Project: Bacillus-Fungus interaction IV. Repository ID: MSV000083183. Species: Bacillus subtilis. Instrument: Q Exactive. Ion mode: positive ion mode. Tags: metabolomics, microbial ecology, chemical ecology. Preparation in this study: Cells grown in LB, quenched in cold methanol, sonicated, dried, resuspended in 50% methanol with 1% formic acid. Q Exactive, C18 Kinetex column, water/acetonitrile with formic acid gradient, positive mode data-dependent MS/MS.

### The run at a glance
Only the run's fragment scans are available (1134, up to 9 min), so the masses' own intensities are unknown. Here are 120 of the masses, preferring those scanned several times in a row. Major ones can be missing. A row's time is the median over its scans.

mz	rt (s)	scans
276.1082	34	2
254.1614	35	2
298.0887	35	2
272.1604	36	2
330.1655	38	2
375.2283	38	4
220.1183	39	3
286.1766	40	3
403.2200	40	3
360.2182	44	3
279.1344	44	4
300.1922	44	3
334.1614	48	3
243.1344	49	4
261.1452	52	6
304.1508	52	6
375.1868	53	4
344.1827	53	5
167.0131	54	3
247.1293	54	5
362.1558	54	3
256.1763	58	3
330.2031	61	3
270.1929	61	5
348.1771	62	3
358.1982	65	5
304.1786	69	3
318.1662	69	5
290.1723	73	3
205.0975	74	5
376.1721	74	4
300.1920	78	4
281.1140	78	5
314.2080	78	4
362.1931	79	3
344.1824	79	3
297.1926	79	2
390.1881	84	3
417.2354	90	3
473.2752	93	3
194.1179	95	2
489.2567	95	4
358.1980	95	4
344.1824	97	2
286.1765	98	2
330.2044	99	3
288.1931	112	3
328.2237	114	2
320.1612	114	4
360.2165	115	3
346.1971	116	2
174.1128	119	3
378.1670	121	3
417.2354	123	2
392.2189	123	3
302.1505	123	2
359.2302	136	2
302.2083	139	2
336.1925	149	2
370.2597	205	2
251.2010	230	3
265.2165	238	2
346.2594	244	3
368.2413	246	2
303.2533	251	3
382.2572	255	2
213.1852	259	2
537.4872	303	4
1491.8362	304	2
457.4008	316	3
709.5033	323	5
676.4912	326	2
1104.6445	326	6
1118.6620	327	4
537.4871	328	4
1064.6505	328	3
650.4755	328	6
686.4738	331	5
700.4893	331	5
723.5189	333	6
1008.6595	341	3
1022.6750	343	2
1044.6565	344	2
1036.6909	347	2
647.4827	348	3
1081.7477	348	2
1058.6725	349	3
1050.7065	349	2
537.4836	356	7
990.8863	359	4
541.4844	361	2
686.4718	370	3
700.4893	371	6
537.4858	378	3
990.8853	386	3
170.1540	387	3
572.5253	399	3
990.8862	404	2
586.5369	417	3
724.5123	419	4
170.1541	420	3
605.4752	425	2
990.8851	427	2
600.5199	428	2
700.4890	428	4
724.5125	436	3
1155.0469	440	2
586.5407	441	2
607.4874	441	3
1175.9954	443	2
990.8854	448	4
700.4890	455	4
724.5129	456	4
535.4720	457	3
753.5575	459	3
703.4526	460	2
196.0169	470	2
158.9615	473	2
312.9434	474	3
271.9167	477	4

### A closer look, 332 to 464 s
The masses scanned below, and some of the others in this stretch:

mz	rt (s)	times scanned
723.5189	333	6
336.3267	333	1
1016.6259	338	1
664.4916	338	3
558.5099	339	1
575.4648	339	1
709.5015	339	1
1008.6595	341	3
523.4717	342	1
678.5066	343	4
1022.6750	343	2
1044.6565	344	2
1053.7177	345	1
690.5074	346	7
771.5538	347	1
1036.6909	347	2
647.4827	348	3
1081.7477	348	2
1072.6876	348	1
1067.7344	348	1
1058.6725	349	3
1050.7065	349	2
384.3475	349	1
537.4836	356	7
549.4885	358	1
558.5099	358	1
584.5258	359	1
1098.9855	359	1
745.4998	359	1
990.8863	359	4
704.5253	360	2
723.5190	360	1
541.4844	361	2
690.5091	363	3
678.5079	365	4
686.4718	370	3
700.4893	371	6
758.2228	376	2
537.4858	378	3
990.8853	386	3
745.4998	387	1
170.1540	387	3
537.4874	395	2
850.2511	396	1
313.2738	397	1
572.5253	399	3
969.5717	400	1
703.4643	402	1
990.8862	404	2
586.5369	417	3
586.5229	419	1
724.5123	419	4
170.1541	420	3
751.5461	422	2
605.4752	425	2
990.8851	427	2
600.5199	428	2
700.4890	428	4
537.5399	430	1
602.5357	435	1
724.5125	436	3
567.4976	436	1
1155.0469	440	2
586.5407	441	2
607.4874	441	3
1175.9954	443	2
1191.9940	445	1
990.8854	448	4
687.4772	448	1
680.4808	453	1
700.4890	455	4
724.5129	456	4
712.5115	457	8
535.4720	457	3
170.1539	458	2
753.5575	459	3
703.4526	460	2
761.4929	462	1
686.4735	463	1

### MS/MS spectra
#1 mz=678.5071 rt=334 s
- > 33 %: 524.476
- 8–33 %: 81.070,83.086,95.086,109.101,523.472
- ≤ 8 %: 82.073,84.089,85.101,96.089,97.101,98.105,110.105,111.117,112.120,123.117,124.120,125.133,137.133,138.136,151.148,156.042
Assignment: Composition C36H73NO8P+; not identified further.

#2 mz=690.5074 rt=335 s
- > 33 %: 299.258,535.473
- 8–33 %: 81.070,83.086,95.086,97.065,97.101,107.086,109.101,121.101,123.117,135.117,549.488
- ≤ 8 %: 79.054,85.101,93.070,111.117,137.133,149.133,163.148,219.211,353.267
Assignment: Level 3: PE 32:1 | C37H72NO8P | [M+H]+.

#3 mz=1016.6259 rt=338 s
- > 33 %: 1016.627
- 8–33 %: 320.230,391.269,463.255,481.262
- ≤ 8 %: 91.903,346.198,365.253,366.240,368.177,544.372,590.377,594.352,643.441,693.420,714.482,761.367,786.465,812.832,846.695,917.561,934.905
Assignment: C50H87N7NaO13+; most likely C50H87N7O13 as [M+Na]+. No structure assigned. Estimated probability 0.96. Likely class: Peptidomimetics.
Ranked candidates for C50H87N7O13 [M+Na]+:
43% CC(C)CCCCCCCC1CC(=O)NC(CCC(=O)O)C(=O)NC(CC(C)C)C(=O)NC(CC(C)C)C(=O)NC(C(C)C)C(=O)NC(CC(=O)O)C(=O)NC(CC(C)C)C(=O)NC(C(C)C)C(=O)O1
6% CCC(C)CCCCCCC1CC(=O)NC(CCC(=O)O)C(=O)NC(CC(C)C)C(=O)NC(CC(C)C)C(=O)NC(C(C)C)C(=O)NC(CC(=O)O)C(=O)NC(CC(C)C)C(=O)NC(C(C)C)C(=O)O1
51% other

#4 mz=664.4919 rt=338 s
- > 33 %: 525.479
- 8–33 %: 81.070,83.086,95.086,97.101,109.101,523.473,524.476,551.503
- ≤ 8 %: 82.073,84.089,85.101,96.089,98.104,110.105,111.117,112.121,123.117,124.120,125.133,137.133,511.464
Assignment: Composition C35H71NO8P+; not identified further. Estimated probability 1.00. Likely class: Glycerophospholipids.

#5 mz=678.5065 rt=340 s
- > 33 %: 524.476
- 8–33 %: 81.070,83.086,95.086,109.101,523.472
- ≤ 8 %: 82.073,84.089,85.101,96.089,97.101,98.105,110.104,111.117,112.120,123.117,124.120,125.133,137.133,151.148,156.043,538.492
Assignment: Composition C36H73NO8P+; not identified further.

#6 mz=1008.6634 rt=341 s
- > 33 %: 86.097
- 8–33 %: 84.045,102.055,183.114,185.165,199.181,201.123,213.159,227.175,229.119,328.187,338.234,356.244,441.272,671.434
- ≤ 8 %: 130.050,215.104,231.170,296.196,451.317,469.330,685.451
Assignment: C51H90N7O13+; most likely C51H89N7O13 as [M+H]+. No structure assigned. Estimated probability 0.99. Likely class: Peptidomimetics.
Ranked candidates for C51H89N7O13 [M+H]+:
27% CC(C)CCCCCCCCC1CC(=O)NC(CCC(=O)O)C(=O)NC(CC(C)C)C(=O)NC(CC(C)C)C(=O)NC(C(C)C)C(=O)NC(CC(=O)O)C(=O)NC(CC(C)C)C(=O)NC(C(C)C)C(=O)O1
5% CCCCCCCCCCCC1CC(=O)NC(CCC(=O)O)C(=O)NC(CC(C)C)C(=O)NC(CC(C)C)C(=O)NC(C(C)C)C(=O)NC(CC(=O)O)C(=O)NC(CC(C)C)C(=O)NC(C(C)C)C(=O)O1 (in silico)
4% CCC(C)CCCCCCCC1CC(=O)NC(CCC(=O)O)C(=O)NC(CC(C)C)C(=O)NC(CC(C)C)C(=O)NC(C(C)C)C(=O)NC(CC(=O)O)C(=O)NC(CC(C)C)C(=O)NC(C(C)C)C(=O)O1
64% other

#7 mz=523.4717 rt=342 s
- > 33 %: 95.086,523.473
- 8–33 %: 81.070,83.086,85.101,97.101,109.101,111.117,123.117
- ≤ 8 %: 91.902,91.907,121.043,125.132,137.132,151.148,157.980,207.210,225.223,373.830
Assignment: Tentative composition C33H63O4+. Estimated probability 0.66.

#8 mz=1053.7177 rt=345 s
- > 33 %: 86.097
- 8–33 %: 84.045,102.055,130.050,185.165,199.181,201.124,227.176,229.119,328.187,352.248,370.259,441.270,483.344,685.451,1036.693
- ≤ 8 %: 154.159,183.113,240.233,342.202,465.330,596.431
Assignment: Tentatively CCCCCCCCCCCCC1CC(=O)NC(CCC(=O)O)C(=O)NC(CC(C)C)C(=O)NC(CC(C)C)C(=O)NC(C(C)C)C(=O)NC(CC(=O)O)C(=O)NC(CC(C)C)C(=O)NC(CC(C)C)C(=O)O1 or a related isomer (C53H93N7O13, [M+NH4]+). Estimated probability 0.52. Likely class: Peptidomimetics.
Ranked candidates for C53H93N7O13 [M+NH4]+:
6% CCCCCCCCCCCCC1CC(=O)NC(CCC(=O)O)C(=O)NC(CC(C)C)C(=O)NC(CC(C)C)C(=O)NC(C(C)C)C(=O)NC(CC(=O)O)C(=O)NC(CC(C)C)C(=O)NC(CC(C)C)C(=O)O1
6% Surfactin C, CC(C)CCCCCCCCCC1CC(O)=NC(CCC(=O)O)C(O)=NC(CC(C)C)C(O)=NC(CC(C)C)C(O)=NC(C(C)C)C(O)=NC(CC(=O)O)C(O)=NC(CC(C)C)C(O)=NC(CC(C)C)C(=O)O1
88% other

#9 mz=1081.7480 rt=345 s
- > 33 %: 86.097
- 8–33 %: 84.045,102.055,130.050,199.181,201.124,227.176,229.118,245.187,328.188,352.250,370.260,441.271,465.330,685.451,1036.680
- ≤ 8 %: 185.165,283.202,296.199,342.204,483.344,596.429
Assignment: C55H101N8O13+; most likely C55H97N7O13 as [M+NH4]+. No structure assigned. Estimated probability 0.95. Likely class: Peptidomimetics.

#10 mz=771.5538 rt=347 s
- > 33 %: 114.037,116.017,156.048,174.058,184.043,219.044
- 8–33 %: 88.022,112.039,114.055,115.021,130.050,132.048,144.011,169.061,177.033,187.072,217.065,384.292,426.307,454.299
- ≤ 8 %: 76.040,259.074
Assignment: Small ions: 169.061 C7H9N2O3+, 130.050 C5H8NO3+, 114.055 C5H8NO2+, 112.039 C5H6NO2+, 76.040 C2H6NO2+. No formula scored well. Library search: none.

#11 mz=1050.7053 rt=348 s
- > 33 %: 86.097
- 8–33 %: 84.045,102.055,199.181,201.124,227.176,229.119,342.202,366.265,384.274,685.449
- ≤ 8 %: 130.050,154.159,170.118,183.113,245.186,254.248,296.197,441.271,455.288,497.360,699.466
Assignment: C54H96N7O13+; most likely C54H95N7O13 as [M+H]+. No structure assigned. Estimated probability 0.93. Likely class: Peptidomimetics.
Ranked candidates for C54H95N7O13 [M+H]+:
19% CC(C)CCCCCCCCCC1CC(=O)NC(CCC(=O)O)C(=O)NC(CC(C)C)C(=O)NC(CC(C)C)C(=O)NC(CC(C)C)C(=O)NC(CC(=O)O)C(=O)NC(CC(C)C)C(=O)NC(CC(C)C)C(=O)O1 (in silico)
3% [Ile4,7]Surfactin, CCCCCCCCCCCCC1CC(=O)NC(CCC(=O)O)C(=O)NC(CC(C)C)C(=O)NC(CC(C)C)C(=O)NC(C(C)CC)C(=O)NC(CC(=O)O)C(=O)NC(CC(C)C)C(=O)NC(C(C)CC)C(=O)O1
78% other

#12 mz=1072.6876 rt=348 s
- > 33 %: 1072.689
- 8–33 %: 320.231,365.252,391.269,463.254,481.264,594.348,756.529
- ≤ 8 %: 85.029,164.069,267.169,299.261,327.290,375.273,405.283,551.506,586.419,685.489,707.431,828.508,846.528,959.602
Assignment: Appears at about the same time as scan 11, and together they fit one molecule, C54H95N7O13, as [M+H]+ there and [M+Na]+ here. Surfactin D, CC(C)CCCCCCCCCCC1CC(=O)NC(CCC(=O)O)C(=O)NC(CC(C)C)C(=O)NC(CC(C)C)C(=O)NC(C(C)C)C(=O)NC(CC(=O)O)C(=O)NC(CC(C)C)C(=O)NC(CC(C)C)C(=O)O1 or a close isomer (C54H95N7O13, [M+Na]+). Estimated probability 0.92. Likely class: Peptidomimetics.
Ranked candidates for C54H95N7O13 [M+Na]+:
35% Surfactin D, CC(C)CCCCCCCCCCC1CC(=O)NC(CCC(=O)O)C(=O)NC(CC(C)C)C(=O)NC(CC(C)C)C(=O)NC(C(C)C)C(=O)NC(CC(=O)O)C(=O)NC(CC(C)C)C(=O)NC(CC(C)C)C(=O)O1
9% CCC(C)CCCCCCCCC1CC(=O)NC(CCC(=O)OC)C(=O)NC(CC(C)C)C(=O)NC(CC(C)C)C(=O)NC(C(C)C)C(=O)NC(CC(=O)O)C(=O)NC(CC(C)C)C(=O)NC(CC(C)C)C(=O)O1
7% CCCC1NC(=O)C(CCC(=O)O)NC(=O)CC(CCCCCCCCCCCC(C)C)OC(=O)C(C(C)C)NC(=O)C(CC(C)C)NC(=O)C(CC(=O)O)NC(=O)C(CC(C)C)NC(=O)C(CC(C)C)NC1=O
4% CCC(C)C1NC(=O)C(CC(C)C)NC(=O)C(CC(=O)O)NC(=O)C(C(C)C)NC(=O)C(CC(C)C)NC(=O)C(CC(C)C)NC(=O)C(CCC(=O)O)NC(=O)CC(CCCCCCCCCCC(C)C)OC1=O (in silico)
4% CCC(C)CCCCCCCCC1CC(=O)NC(CCC(=O)OC)C(=O)NC(CC(C)C)C(=O)NC(CC(C)C)C(=O)NC(C(C)C)C(=O)NC(CC(=O)O)C(=O)NC(CC(C)C)C(=O)NC(C(C)CC)C(=O)O1
41% other

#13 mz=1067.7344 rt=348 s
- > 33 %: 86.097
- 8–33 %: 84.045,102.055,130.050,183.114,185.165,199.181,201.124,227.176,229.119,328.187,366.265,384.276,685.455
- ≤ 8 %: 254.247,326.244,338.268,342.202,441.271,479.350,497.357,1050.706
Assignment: Elutes with scan 12, and the two masses fit one molecule, C54H95N7O13, as [M+Na]+ there and [M+NH4]+ here. Surfactin D, CC(C)CCCCCCCCCCC1CC(=O)NC(CCC(=O)O)C(=O)NC(CC(C)C)C(=O)NC(CC(C)C)C(=O)NC(C(C)C)C(=O)NC(CC(=O)O)C(=O)NC(CC(C)C)C(=O)NC(CC(C)C)C(=O)O1 or a close isomer (C54H95N7O13, [M+NH4]+). Estimated probability 0.96. Likely class: Peptidomimetics.
Ranked candidates for C54H95N7O13 [M+NH4]+:
14% Surfactin D, CC(C)CCCCCCCCCCC1CC(=O)NC(CCC(=O)O)C(=O)NC(CC(C)C)C(=O)NC(CC(C)C)C(=O)NC(C(C)C)C(=O)NC(CC(=O)O)C(=O)NC(CC(C)C)C(=O)NC(CC(C)C)C(=O)O1
4% CCCCCCCCCCCCCC1CC(=O)NC(CCC(=O)O)C(=O)NC(CC(C)C)C(=O)NC(CC(C)C)C(=O)NC(C(C)C)C(=O)NC(CC(=O)O)C(=O)NC(CC(C)C)C(=O)NC(CC(C)C)C(=O)O1 (in silico)
82% other

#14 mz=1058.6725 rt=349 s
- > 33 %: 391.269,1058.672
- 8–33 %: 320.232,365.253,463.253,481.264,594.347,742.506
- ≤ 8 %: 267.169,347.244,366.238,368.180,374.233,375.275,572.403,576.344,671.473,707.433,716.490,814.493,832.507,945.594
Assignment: Comes out with scan 8, and together they fit one molecule, C53H93N7O13, as [M+NH4]+ there and [M+Na]+ here. The ion is then C53H93N7NaO13+.

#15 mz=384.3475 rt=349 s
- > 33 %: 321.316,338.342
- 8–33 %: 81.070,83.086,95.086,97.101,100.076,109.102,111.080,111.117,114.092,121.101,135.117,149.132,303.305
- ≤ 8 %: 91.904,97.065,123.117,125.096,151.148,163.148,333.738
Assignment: C23H46NO3+; most likely C23H45NO3 as [M+H]+. No structure assigned. Estimated probability 0.95.
Ranked candidates for C23H45NO3 [M+H]+:
14% 23-amino-23-oxotricosanoic acid, NC(=O)CCCCCCCCCCCCCCCCCCCCCC(=O)O
86% other

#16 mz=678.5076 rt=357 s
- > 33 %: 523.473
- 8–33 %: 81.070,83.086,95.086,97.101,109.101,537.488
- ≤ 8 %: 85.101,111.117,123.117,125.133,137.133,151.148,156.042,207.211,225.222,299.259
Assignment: Composition C36H73NO8P+; not identified further. Estimated probability 0.99. Likely class: Glycerophospholipids.

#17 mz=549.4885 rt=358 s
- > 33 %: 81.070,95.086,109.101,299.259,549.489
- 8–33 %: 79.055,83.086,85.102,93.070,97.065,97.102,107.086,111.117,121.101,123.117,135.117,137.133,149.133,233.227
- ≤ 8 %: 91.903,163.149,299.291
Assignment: Composition C35H65O4+; not identified further. Estimated probability 1.00. Likely class: Glycerolipids.

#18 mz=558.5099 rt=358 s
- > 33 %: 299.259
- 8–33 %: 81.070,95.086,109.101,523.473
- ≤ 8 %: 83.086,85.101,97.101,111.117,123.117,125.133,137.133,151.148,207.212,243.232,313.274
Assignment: [M+NH4]+ of DG 15:0_15:0, C33H64O5 (rule-based lipid annotation).

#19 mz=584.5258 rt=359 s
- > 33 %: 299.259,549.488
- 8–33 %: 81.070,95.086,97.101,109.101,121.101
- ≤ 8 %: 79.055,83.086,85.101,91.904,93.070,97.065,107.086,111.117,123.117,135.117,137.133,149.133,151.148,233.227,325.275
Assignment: The fragments point to diacylglycerol: DG 15:0_17:1, C35H66O5, [M+NH4]+.

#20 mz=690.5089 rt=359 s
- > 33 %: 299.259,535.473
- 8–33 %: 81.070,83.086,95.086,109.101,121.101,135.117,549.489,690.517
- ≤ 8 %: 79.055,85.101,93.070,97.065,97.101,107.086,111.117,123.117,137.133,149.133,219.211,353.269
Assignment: Composition C37H73NO8P+; not identified further. Estimated probability 1.00. Likely class: Glycerophospholipids.

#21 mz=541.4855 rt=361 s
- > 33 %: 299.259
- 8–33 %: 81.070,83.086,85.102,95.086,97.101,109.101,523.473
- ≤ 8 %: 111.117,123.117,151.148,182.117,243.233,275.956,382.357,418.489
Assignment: Appears at about the same time as scan 18, and together they fit one molecule, C33H64O5, as [M+NH4]+ there and [M+H]+ here. So this ion is probably C33H65O5+.

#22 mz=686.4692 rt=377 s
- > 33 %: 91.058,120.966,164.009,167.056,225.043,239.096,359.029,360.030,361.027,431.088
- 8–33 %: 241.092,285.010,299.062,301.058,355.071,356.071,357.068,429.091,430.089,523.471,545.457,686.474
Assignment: No formula scored well. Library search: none.

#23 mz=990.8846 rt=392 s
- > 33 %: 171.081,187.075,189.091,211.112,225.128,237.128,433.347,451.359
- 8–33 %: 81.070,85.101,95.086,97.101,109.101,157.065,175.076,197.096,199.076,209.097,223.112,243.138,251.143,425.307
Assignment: Small ions: 109.101 C8H13+, 97.101 C7H13+, 95.086 C7H11+, 85.101 C6H13+, 81.070 C6H9+. No formula scored well. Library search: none.

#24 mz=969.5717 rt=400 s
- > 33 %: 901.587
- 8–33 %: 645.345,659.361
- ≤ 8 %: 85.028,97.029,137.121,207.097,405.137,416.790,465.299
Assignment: Small ions: 97.029 C5H5O2+, 85.028 C4H5O2+. No formula scored well. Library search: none.

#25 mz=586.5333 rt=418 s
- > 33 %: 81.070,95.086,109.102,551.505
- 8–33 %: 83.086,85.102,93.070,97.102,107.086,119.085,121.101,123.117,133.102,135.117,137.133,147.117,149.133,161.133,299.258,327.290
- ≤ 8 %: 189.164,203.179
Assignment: Small ions: 121.101 C9H13+, 109.102 C8H13+, 107.086 C8H11+, 95.086 C7H11+, 81.070 C6H9+. No formula scored well. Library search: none.

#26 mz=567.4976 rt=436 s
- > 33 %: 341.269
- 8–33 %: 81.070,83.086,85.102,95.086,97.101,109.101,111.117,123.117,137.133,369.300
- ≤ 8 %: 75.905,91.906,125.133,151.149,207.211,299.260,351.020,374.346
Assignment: Small ions: 123.117 C9H15+, 109.101 C8H13+, 95.086 C7H11+, 83.086 C6H11+, 81.070 C6H9+. Formula candidates: C35H67O5+, score 0.61. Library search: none.

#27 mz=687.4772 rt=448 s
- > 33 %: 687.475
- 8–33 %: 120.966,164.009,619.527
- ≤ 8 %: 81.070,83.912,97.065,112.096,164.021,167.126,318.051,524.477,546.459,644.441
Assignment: Mass differences fit C2H8NO4P to 546.459. Tentative composition C35H70NNaO8P+. What was isolated is the M+1 isotope of that ion.

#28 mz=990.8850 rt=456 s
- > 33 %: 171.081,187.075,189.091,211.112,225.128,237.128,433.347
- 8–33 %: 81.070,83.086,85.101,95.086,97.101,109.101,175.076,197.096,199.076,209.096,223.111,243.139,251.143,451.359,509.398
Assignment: Small ions: 109.101 C8H13+, 97.101 C7H13+, 95.086 C7H11+, 83.086 C6H11+, 81.070 C6H9+. No formula scored well. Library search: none.

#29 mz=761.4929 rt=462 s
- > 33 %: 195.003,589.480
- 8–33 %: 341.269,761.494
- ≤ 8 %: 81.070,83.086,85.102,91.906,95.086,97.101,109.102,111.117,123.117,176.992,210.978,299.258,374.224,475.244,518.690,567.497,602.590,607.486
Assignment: Tentative composition C38H75NaO11P+.

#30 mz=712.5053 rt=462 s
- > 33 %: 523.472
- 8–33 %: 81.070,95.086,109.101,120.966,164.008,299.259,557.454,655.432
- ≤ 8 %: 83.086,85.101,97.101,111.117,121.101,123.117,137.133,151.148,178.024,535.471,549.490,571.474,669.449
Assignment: Small ions: 123.117 C9H15+, 109.101 C8H13+, 95.086 C7H11+, 83.086 C6H11+, 81.070 C6H9+. No formula scored well. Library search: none.

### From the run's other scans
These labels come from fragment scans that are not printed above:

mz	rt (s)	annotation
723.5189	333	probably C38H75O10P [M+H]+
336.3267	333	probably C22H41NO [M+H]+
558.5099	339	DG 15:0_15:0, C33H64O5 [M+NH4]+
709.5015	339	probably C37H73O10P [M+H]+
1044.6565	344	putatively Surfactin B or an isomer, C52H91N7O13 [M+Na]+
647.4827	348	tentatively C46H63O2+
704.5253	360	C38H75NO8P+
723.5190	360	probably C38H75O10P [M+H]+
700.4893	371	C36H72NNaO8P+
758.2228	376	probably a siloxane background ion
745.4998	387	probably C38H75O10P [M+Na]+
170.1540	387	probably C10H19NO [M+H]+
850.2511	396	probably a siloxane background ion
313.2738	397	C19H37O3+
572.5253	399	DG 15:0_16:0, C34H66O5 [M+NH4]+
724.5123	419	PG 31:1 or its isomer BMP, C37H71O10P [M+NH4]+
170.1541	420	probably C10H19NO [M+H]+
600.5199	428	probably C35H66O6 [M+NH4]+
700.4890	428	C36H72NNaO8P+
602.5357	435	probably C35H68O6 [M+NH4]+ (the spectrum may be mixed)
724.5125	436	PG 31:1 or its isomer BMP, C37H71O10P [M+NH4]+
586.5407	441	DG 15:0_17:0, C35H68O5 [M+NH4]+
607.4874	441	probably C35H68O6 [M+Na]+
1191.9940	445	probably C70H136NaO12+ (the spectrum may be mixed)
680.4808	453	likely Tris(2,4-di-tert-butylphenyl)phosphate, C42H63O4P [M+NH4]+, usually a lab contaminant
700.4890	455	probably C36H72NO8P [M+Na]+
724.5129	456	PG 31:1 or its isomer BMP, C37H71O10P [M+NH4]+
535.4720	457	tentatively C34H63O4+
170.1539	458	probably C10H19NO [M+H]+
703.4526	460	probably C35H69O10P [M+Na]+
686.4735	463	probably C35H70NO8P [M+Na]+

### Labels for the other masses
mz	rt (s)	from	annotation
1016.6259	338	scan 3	probably C50H87N7O13 [M+Na]+
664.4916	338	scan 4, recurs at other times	C35H71NO8P+ (perhaps background, or a peak's tail)
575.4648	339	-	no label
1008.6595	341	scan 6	probably C51H89N7O13 [M+H]+
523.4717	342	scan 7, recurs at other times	tentatively C33H63O4+ (perhaps background, or a peak's tail)
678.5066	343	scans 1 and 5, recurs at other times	probably C36H73NO8P+ (perhaps background, or a peak's tail)
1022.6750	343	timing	probably [M+H]+ of the molecule that gives 1044.6565 (putatively Surfactin B or an isomer)
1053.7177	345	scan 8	tentatively CCCCCCCCCCCCC1CC(=O)NC(CCC(=O)O)C(=O)NC(CC(C)C)C(=O)NC(CC(C)C)C(=O)NC(C(C)C)C(=O)NC(CC(=O)O)C(=O)NC(CC(C)C)C(=O)NC(CC(C)C)C(=O)O1 or an isomer, C53H93N7O13 [M+NH4]+
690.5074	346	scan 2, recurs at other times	PE 32:1, C37H72NO8P [M+H]+ (perhaps background, or a peak's tail)
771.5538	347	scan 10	no label
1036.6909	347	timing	probably [M+H]+ of the molecule that gives 1053.7177 (C53H93N7O13)
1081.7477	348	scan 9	probably C55H97N7O13 [M+NH4]+
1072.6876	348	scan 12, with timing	probably [M+Na]+ of the molecule that gives 1067.7344 (Surfactin D or an isomer)
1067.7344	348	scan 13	Surfactin D or an isomer, C54H95N7O13 [M+NH4]+
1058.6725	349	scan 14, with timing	probably [M+Na]+ of the molecule that gives 1053.7177 (C53H93N7O13)
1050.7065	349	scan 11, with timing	probably [M+H]+ of the molecule that gives 1067.7344 (Surfactin D or an isomer)
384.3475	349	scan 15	probably C23H45NO3 [M+H]+
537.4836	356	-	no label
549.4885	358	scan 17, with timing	probably [M+H-H2O]+ of the molecule that gives 584.5258 (DG 15:0_17:1)
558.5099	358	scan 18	DG 15:0_15:0, C33H64O5 [M+NH4]+
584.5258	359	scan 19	DG 15:0_17:1, C35H66O5 [M+NH4]+
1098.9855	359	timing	probably [2M+NH4]+ of the molecule that gives 558.5099 (DG 15:0_15:0)
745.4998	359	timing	probably [M+Na]+ of the molecule that gives 723.5190 (C38H75O10P)
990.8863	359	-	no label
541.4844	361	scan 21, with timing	probably [M+H]+ of the molecule that gives 558.5099 (DG 15:0_15:0)
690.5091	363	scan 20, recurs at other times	C37H73NO8P+ (perhaps background, or a peak's tail)
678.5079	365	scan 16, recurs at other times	C36H73NO8P+ (perhaps background, or a peak's tail)
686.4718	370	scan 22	no label
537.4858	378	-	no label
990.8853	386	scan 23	no label
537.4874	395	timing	probably [M+H-H2O]+ of the molecule that gives 572.5253 (DG 15:0_16:0)
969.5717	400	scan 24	no label
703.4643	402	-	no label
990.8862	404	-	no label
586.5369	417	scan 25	no label
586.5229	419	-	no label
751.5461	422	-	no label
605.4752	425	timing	probably [M+Na]+ of the molecule that gives 600.5199 (C35H66O6)
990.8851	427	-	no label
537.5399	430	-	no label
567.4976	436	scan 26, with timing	probably [M+H-H2O]+ of the molecule that gives 602.5357 (C35H68O6)
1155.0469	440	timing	probably [2M+NH4]+ of the molecule that gives 586.5407 (DG 15:0_17:0)
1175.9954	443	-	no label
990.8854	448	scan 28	no label
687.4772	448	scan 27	perhaps an isotope peak of C35H70NNaO8P+
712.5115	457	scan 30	no label
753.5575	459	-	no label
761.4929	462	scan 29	tentatively C38H75NaO11P+

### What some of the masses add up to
- At 344 s, 2 masses probably come from one molecule, putatively Surfactin B or an isomer (C52H91N7O13): 1044.6565 [M+Na]+ and 1022.6750 [M+H]+.
- At 345 s, 3 masses probably come from one molecule, tentatively CCCCCCCCCCCCC1CC(=O)NC(CCC(=O)O)C(=O)NC(CC(C)C)C(=O)NC(CC(C)C)C(=O)NC(C(C)C)C(=O)NC(CC(=O)O)C(=O)NC(CC(C)C)C(=O)NC(CC(C)C)C(=O)O1 or an isomer (C53H93N7O13): 1053.7177 [M+NH4]+, 1036.6909 [M+H]+ and 1058.6725 [M+Na]+.
- At 348 s, 3 masses probably come from one molecule, Surfactin D or an isomer (C54H95N7O13): 1067.7344 [M+NH4]+, 1050.7065 [M+H]+ and 1072.6876 [M+Na]+.
- At 358 s, 3 masses probably come from one molecule, DG 15:0_15:0 (C33H64O5): 558.5099 [M+NH4]+, 541.4844 [M+H]+ and 1098.9855 [2M+NH4]+.
- At 359 s, 2 masses probably come from one molecule, DG 15:0_17:1 (C35H66O5): 584.5258 [M+NH4]+ and 549.4885 [M+H-H2O]+.
- At 360 s, 2 masses probably come from one molecule, C38H75O10P: 723.5190 [M+H]+ and 745.4998 [M+Na]+.
- At 399 s, 2 masses probably come from one molecule, DG 15:0_16:0 (C34H66O5): 572.5253 [M+NH4]+ and 537.4874 [M+H-H2O]+.
- At 428 s, 2 masses probably come from one molecule, C35H66O6: 600.5199 [M+NH4]+ and 605.4752 [M+Na]+.
- At 435 s, 2 masses probably come from one molecule, C35H68O6: 602.5357 [M+NH4]+ and 567.4976 [M+H-H2O]+.
- At 441 s, 2 masses probably come from one molecule, DG 15:0_17:0 (C35H68O5): 586.5407 [M+NH4]+ and 1155.0469 [2M+NH4]+.